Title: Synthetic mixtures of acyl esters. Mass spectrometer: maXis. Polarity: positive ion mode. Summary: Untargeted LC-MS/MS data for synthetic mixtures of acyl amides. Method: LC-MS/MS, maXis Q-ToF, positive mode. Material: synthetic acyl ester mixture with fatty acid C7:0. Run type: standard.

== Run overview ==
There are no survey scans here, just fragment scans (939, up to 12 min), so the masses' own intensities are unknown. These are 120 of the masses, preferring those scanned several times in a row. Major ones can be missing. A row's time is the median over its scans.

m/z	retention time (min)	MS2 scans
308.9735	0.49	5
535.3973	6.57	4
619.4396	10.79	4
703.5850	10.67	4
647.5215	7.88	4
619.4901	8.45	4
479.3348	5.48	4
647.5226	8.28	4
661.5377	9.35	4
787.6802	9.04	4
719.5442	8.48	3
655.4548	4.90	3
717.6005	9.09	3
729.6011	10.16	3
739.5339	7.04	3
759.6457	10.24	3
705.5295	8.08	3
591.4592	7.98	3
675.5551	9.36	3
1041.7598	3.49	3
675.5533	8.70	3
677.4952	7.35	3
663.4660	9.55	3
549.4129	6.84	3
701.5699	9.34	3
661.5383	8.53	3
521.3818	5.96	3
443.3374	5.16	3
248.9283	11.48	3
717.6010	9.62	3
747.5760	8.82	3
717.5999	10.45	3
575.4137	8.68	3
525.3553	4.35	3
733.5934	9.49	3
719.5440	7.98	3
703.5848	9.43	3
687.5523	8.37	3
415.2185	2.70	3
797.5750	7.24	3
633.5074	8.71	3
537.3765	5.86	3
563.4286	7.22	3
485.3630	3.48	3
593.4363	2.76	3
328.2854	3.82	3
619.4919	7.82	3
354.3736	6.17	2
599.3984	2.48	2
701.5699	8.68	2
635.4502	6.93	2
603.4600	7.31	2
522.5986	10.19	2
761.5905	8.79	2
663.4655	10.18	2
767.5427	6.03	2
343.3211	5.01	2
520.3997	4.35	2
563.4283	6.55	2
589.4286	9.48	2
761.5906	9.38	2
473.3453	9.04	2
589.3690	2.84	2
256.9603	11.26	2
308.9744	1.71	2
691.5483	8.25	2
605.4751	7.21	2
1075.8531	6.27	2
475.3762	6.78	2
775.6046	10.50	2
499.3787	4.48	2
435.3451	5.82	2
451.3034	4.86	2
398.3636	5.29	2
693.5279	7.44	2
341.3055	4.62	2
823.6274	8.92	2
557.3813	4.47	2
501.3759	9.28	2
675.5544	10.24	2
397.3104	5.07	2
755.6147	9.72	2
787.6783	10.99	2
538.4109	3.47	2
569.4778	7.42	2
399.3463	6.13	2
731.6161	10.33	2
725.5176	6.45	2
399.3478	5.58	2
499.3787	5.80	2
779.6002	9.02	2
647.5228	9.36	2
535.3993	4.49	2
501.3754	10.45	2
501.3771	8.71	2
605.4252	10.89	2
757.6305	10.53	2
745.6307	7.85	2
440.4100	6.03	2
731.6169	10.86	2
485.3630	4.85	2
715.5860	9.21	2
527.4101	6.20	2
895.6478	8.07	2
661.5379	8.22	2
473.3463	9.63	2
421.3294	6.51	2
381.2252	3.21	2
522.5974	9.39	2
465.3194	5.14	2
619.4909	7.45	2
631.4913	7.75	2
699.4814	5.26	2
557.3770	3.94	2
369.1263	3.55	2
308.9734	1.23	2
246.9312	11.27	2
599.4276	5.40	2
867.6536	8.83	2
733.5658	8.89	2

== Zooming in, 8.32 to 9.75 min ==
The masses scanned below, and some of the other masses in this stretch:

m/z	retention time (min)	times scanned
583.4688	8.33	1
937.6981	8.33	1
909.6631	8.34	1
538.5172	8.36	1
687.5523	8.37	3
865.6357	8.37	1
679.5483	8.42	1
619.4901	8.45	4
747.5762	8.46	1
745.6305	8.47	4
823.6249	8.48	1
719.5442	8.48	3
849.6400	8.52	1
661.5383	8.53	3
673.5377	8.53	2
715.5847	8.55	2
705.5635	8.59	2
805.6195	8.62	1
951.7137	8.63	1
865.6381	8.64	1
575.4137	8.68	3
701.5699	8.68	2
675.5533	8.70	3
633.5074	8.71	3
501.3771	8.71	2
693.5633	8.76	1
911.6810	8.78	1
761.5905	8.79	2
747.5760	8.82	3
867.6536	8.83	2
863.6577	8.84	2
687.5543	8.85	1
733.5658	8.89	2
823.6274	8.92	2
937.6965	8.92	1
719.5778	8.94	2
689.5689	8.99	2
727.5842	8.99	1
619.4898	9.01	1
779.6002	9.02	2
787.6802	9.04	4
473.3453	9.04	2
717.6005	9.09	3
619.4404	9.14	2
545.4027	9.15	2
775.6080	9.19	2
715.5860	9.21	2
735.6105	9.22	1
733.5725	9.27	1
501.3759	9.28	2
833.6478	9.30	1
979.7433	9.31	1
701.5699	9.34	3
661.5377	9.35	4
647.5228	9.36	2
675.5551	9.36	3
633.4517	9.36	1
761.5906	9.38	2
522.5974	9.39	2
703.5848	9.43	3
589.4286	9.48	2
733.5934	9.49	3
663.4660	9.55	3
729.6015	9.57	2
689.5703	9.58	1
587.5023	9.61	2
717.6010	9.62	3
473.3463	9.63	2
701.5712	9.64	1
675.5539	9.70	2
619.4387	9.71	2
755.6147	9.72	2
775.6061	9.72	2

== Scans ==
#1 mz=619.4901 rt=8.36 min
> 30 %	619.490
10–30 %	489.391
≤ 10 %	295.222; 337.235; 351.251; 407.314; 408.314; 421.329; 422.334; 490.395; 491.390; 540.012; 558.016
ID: Ion formula probably C36H68NaO6+. This scan alone may not settle the call.
Annotated peaks: 619.490 precursor; 489.391 C29H54NaO4+ loss of C7H14O2; 421.329 C24H46NaO4+ loss of C12H22O2; 407.314 C23H44NaO4+; 351.251 C19H36NaO4+; 337.235 C18H34NaO4+

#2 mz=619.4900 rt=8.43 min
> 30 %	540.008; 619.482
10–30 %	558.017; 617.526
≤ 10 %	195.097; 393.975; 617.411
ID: Ion formula probably C36H68NaO6+. This scan alone may not settle the call.

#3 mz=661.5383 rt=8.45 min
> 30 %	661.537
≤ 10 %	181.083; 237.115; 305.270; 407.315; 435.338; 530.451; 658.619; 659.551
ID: Ion formula probably C39H74NaO6+. This scan alone may not settle the call.

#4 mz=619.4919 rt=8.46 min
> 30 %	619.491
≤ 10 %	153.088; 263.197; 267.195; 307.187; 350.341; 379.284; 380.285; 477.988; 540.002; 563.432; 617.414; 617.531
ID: C36H68NaO6+; most likely C36H68O6 as [M+Na]+. No structure assigned. This scan alone may not settle the call.
Annotated peaks: 619.491 precursor; 379.284 C23H39O4+; 307.187 C16H28NaO4+; 153.088 C7H14NaO2+

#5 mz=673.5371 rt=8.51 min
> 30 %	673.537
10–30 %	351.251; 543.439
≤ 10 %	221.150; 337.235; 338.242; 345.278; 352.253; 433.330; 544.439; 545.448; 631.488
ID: Ion formula probably C42H73O6+. This scan alone may not settle the call.

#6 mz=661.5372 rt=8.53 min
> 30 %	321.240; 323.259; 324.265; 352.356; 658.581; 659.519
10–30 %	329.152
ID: Ion formula probably C39H74NaO6+. This scan alone may not settle the call.

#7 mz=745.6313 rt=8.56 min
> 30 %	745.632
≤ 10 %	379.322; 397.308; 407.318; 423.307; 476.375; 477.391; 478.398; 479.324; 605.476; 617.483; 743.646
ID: Ion formula probably C45H86NaO6+.
Annotated peaks: 745.632 precursor; 605.476 C35H66NaO6+ loss of C10H20; 477.391 C28H54NaO4+; 423.307 C23H44NaO5+; 407.318 C25H43O4+; 379.322 C24H43O3+

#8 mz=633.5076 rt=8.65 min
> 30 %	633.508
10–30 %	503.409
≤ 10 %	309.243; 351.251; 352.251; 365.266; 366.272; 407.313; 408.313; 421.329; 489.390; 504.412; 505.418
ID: Ion formula probably C37H70NaO6+. This scan alone may not settle the call.
Annotated peaks: 633.508 precursor; 503.409 C30H56NaO4+ loss of C7H14O2; 489.390 C29H54NaO4+ loss of C8H16O2; 421.329 C24H46NaO4+; 407.313 C23H44NaO4+; 365.266 C20H38NaO4+; 351.251 C19H36NaO4+; 309.243 C19H33O3+

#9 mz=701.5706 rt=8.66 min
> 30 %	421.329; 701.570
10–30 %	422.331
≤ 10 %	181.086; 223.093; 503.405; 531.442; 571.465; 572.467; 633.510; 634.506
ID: Ion formula probably C44H77O6+. This scan alone may not settle the call.

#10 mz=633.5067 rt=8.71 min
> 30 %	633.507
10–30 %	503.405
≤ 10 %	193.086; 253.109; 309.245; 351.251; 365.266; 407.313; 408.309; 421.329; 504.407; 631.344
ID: Ion formula probably C37H70NaO6+. This scan alone may not settle the call.

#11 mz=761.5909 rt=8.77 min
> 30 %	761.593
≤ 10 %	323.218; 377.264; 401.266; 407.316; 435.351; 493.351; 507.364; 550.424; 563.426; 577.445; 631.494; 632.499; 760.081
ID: Ion formula probably C44H82NaO8+.
Annotated peaks: 631.494 C37H68NaO6+ loss of C7H14O2; 550.424 C33H58O6+•; 507.364 C28H52NaO6+; 401.266 C23H38NaO4+

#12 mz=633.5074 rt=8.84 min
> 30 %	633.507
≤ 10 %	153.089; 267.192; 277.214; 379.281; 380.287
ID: Ion formula probably C37H70NaO6+. This scan alone may not settle the call.
Annotated peaks: 633.507 precursor; 379.281 C21H40NaO4+; 277.214 C16H30NaO2+; 267.192 C14H28NaO3+; 153.089 C7H14NaO2+

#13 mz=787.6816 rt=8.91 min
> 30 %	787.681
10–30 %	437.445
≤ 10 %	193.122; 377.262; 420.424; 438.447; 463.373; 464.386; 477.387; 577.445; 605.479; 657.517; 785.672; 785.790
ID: Ion formula probably C50H91O6+.

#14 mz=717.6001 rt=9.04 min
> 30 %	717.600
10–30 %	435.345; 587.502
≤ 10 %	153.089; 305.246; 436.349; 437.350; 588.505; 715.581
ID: Ion formula probably C43H82NaO6+. This scan alone may not settle the call.
Annotated peaks: 717.600 precursor; 587.502 C36H68NaO4+ loss of C7H14O2; 435.345 C25H48NaO4+; 305.246 C18H34NaO2+; 153.089 C7H14NaO2+

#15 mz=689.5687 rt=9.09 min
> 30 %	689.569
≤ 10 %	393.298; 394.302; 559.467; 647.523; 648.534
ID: C41H78NaO6+; most likely C41H78O6 as [M+Na]+. No structure assigned. Class: Glycerolipids. This scan alone may not settle the call.
Annotated peaks: 689.569 precursor; 647.523 C38H72NaO6+ loss of C3H6; 393.298 C22H42NaO4+

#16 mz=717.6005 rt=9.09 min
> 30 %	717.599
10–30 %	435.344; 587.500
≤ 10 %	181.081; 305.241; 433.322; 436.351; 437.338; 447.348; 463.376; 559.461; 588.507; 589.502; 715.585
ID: Ion formula probably C43H82NaO6+. This scan alone may not settle the call.
Annotated peaks: 717.599 precursor; 587.500 C36H68NaO4+ loss of C7H14O2; 463.376 C27H52NaO4+; 435.344 C25H48NaO4+

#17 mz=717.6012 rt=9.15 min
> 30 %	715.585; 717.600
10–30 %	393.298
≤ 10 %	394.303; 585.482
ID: Ion formula probably C43H82NaO6+.

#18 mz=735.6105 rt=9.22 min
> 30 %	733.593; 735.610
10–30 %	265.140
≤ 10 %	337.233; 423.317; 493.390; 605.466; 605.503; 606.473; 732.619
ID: Ranked ion formulas (unconfirmed): C40H83N2O9+, score 0.23.

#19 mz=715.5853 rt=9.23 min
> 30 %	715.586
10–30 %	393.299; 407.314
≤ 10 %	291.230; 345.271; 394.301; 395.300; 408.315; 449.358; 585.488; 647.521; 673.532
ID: Ion formula probably C45H79O6+.
Annotated peaks: 715.586 precursor; 585.488 C38H65O4+ loss of C7H14O2; 393.299 C24H41O4+

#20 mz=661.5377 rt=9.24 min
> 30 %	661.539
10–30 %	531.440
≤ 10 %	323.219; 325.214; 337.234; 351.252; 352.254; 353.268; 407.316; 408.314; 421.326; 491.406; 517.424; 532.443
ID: Ion formula probably C39H74NaO6+.
Annotated peaks: 661.539 precursor; 531.440 C32H60NaO4+ loss of C7H14O2; 517.424 C31H58NaO4+ loss of C8H16O2; 491.406 C29H56NaO4+ loss of C10H18O2; 407.316 C25H43O4+; 337.234 C18H34NaO4+; 323.219 C17H32NaO4+

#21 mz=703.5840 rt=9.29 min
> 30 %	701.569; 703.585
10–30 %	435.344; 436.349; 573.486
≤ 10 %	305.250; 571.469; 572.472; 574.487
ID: Ion formula probably C42H80NaO6+. This scan alone may not settle the call.
Annotated peaks: 703.585 precursor; 573.486 C35H66NaO4+ loss of C7H14O2; 571.469 C35H64NaO4+ loss of C7H16O2; 435.344 C25H48NaO4+

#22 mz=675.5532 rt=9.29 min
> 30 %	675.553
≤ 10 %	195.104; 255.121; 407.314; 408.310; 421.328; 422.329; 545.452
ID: Ion formula probably C40H76NaO6+. This scan alone may not settle the call.
Annotated peaks: 675.553 precursor; 421.328 C24H46NaO4+; 255.121 C11H20NaO5+

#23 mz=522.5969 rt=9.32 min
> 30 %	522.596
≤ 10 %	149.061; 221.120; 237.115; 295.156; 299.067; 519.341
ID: Ion formula probably C36H76N+.

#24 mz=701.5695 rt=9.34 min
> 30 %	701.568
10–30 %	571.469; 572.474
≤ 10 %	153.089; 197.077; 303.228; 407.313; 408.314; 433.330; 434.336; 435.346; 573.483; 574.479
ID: Ion formula probably C42H78NaO6+.
Annotated peaks: 701.568 precursor; 571.469 C35H64NaO4+ loss of C7H14O2; 407.313 C23H44NaO4+; 153.089 C7H14NaO2+

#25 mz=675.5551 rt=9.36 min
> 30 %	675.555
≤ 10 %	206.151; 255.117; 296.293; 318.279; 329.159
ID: Ion formula probably C40H76NaO6+. This scan alone may not settle the call.

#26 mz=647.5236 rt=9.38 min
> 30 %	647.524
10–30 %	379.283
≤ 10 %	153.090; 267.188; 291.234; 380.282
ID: Ion formula probably C38H72NaO6+.
Annotated peaks: 647.524 precursor; 153.090 C7H14NaO2+

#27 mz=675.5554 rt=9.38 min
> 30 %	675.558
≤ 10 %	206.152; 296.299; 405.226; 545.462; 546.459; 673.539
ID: Ion formula probably C40H76NaO6+. This scan alone may not settle the call.

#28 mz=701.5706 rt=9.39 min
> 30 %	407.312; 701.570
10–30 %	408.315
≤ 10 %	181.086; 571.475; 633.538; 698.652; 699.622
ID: Ion formula probably C42H78NaO6+.
Annotated peaks: 701.570 precursor; 407.312 C23H44NaO4+; 181.086 C10H13O3+

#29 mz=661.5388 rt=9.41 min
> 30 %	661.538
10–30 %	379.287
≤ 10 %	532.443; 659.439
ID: Ion formula probably C39H74NaO6+. This scan alone may not settle the call.

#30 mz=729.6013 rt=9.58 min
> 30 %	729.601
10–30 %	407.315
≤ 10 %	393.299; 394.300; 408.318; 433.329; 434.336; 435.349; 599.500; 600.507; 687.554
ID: C44H82NaO6+; most likely C44H82O6 as [M+Na]+. No structure assigned. Class: Glycerolipids. This scan alone may not settle the call.
Annotated peaks: 729.601 precursor; 687.554 C41H76NaO6+ loss of C3H6; 599.500 C37H68NaO4+ loss of C7H14O2; 435.349 C27H47O4+; 433.329 C25H46NaO4+

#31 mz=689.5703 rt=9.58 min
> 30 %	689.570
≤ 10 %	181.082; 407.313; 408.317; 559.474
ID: Ion formula probably C41H78NaO6+.
Annotated peaks: 689.570 precursor; 407.313 C23H44NaO4+

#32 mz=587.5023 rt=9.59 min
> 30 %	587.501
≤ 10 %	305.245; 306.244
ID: Ion formula probably C36H68NaO4+.
Annotated peaks: 587.501 precursor; 305.245 C18H34NaO2+

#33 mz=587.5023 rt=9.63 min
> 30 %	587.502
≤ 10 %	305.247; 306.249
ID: Ion formula probably C36H68NaO4+.

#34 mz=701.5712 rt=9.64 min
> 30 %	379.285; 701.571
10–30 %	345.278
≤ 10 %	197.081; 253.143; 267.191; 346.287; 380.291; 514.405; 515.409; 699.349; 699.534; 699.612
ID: Ion formula probably C44H77O6+. This scan alone may not settle the call.
Annotated peaks: 701.571 precursor; 515.409 C33H55O4+ loss of C11H22O2; 379.285 C23H39O4+; 345.278 C23H37O2+; 253.143 C14H21O4+; 197.081 C10H13O4+

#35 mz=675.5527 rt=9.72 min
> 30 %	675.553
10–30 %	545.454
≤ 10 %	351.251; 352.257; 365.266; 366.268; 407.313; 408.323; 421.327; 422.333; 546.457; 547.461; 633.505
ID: Ion formula probably C40H76NaO6+.
Annotated peaks: 675.553 precursor; 633.505 C37H70NaO6+ loss of C3H6; 545.454 C33H62NaO4+ loss of C7H14O2; 421.327 C24H46NaO4+; 407.313 C23H44NaO4+; 365.266 C20H38NaO4+; 351.251 C19H36NaO4+

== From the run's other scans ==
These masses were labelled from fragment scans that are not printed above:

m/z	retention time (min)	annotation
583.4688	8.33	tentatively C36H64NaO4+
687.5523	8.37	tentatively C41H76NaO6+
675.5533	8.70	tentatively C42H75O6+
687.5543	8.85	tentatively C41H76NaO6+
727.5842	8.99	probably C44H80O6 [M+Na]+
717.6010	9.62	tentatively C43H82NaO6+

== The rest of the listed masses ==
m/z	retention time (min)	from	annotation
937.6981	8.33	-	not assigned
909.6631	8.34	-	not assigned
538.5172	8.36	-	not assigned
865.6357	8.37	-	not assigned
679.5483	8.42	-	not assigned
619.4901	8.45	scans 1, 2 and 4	probably C36H68O6 [M+Na]+
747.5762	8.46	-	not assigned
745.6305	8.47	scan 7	tentatively C45H86NaO6+
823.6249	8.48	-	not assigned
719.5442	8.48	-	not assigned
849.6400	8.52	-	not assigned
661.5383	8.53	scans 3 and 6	tentatively C39H74NaO6+
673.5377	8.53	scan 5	tentatively C42H73O6+
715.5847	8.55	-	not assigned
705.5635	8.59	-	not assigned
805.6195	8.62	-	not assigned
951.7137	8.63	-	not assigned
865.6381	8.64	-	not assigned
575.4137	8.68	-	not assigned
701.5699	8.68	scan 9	tentatively C44H77O6+
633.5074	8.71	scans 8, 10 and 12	tentatively C37H70NaO6+
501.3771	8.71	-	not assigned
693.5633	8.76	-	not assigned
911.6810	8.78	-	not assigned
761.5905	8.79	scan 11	tentatively C44H82NaO8+
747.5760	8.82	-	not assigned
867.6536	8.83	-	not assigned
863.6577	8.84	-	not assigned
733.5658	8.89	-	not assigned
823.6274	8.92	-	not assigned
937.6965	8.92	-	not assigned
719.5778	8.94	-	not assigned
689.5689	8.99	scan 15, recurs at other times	probably C41H78O6 [M+Na]+ (perhaps background, or a peak's tail)
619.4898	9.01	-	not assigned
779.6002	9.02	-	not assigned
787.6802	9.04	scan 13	tentatively C50H91O6+
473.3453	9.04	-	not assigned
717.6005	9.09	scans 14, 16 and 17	tentatively C43H82NaO6+
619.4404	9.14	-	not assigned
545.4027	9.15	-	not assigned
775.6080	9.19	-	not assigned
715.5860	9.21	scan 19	tentatively C45H79O6+
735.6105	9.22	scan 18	not assigned
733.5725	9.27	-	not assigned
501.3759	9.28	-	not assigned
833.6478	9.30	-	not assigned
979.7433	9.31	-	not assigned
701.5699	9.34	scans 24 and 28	tentatively C42H78NaO6+
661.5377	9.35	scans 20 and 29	tentatively C39H74NaO6+
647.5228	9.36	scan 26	tentatively C38H72NaO6+
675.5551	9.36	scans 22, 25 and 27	tentatively C40H76NaO6+
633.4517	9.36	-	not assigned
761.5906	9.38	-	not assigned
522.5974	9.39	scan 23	tentatively C36H76N+
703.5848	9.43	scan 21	tentatively C42H80NaO6+
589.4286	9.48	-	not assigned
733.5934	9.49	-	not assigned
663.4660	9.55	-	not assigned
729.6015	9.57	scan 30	probably C44H82O6 [M+Na]+
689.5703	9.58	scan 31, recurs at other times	tentatively C41H78NaO6+ (perhaps background, or a peak's tail)
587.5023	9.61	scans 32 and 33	tentatively C36H68NaO4+
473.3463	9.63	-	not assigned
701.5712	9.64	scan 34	tentatively C44H77O6+
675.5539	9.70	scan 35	tentatively C40H76NaO6+
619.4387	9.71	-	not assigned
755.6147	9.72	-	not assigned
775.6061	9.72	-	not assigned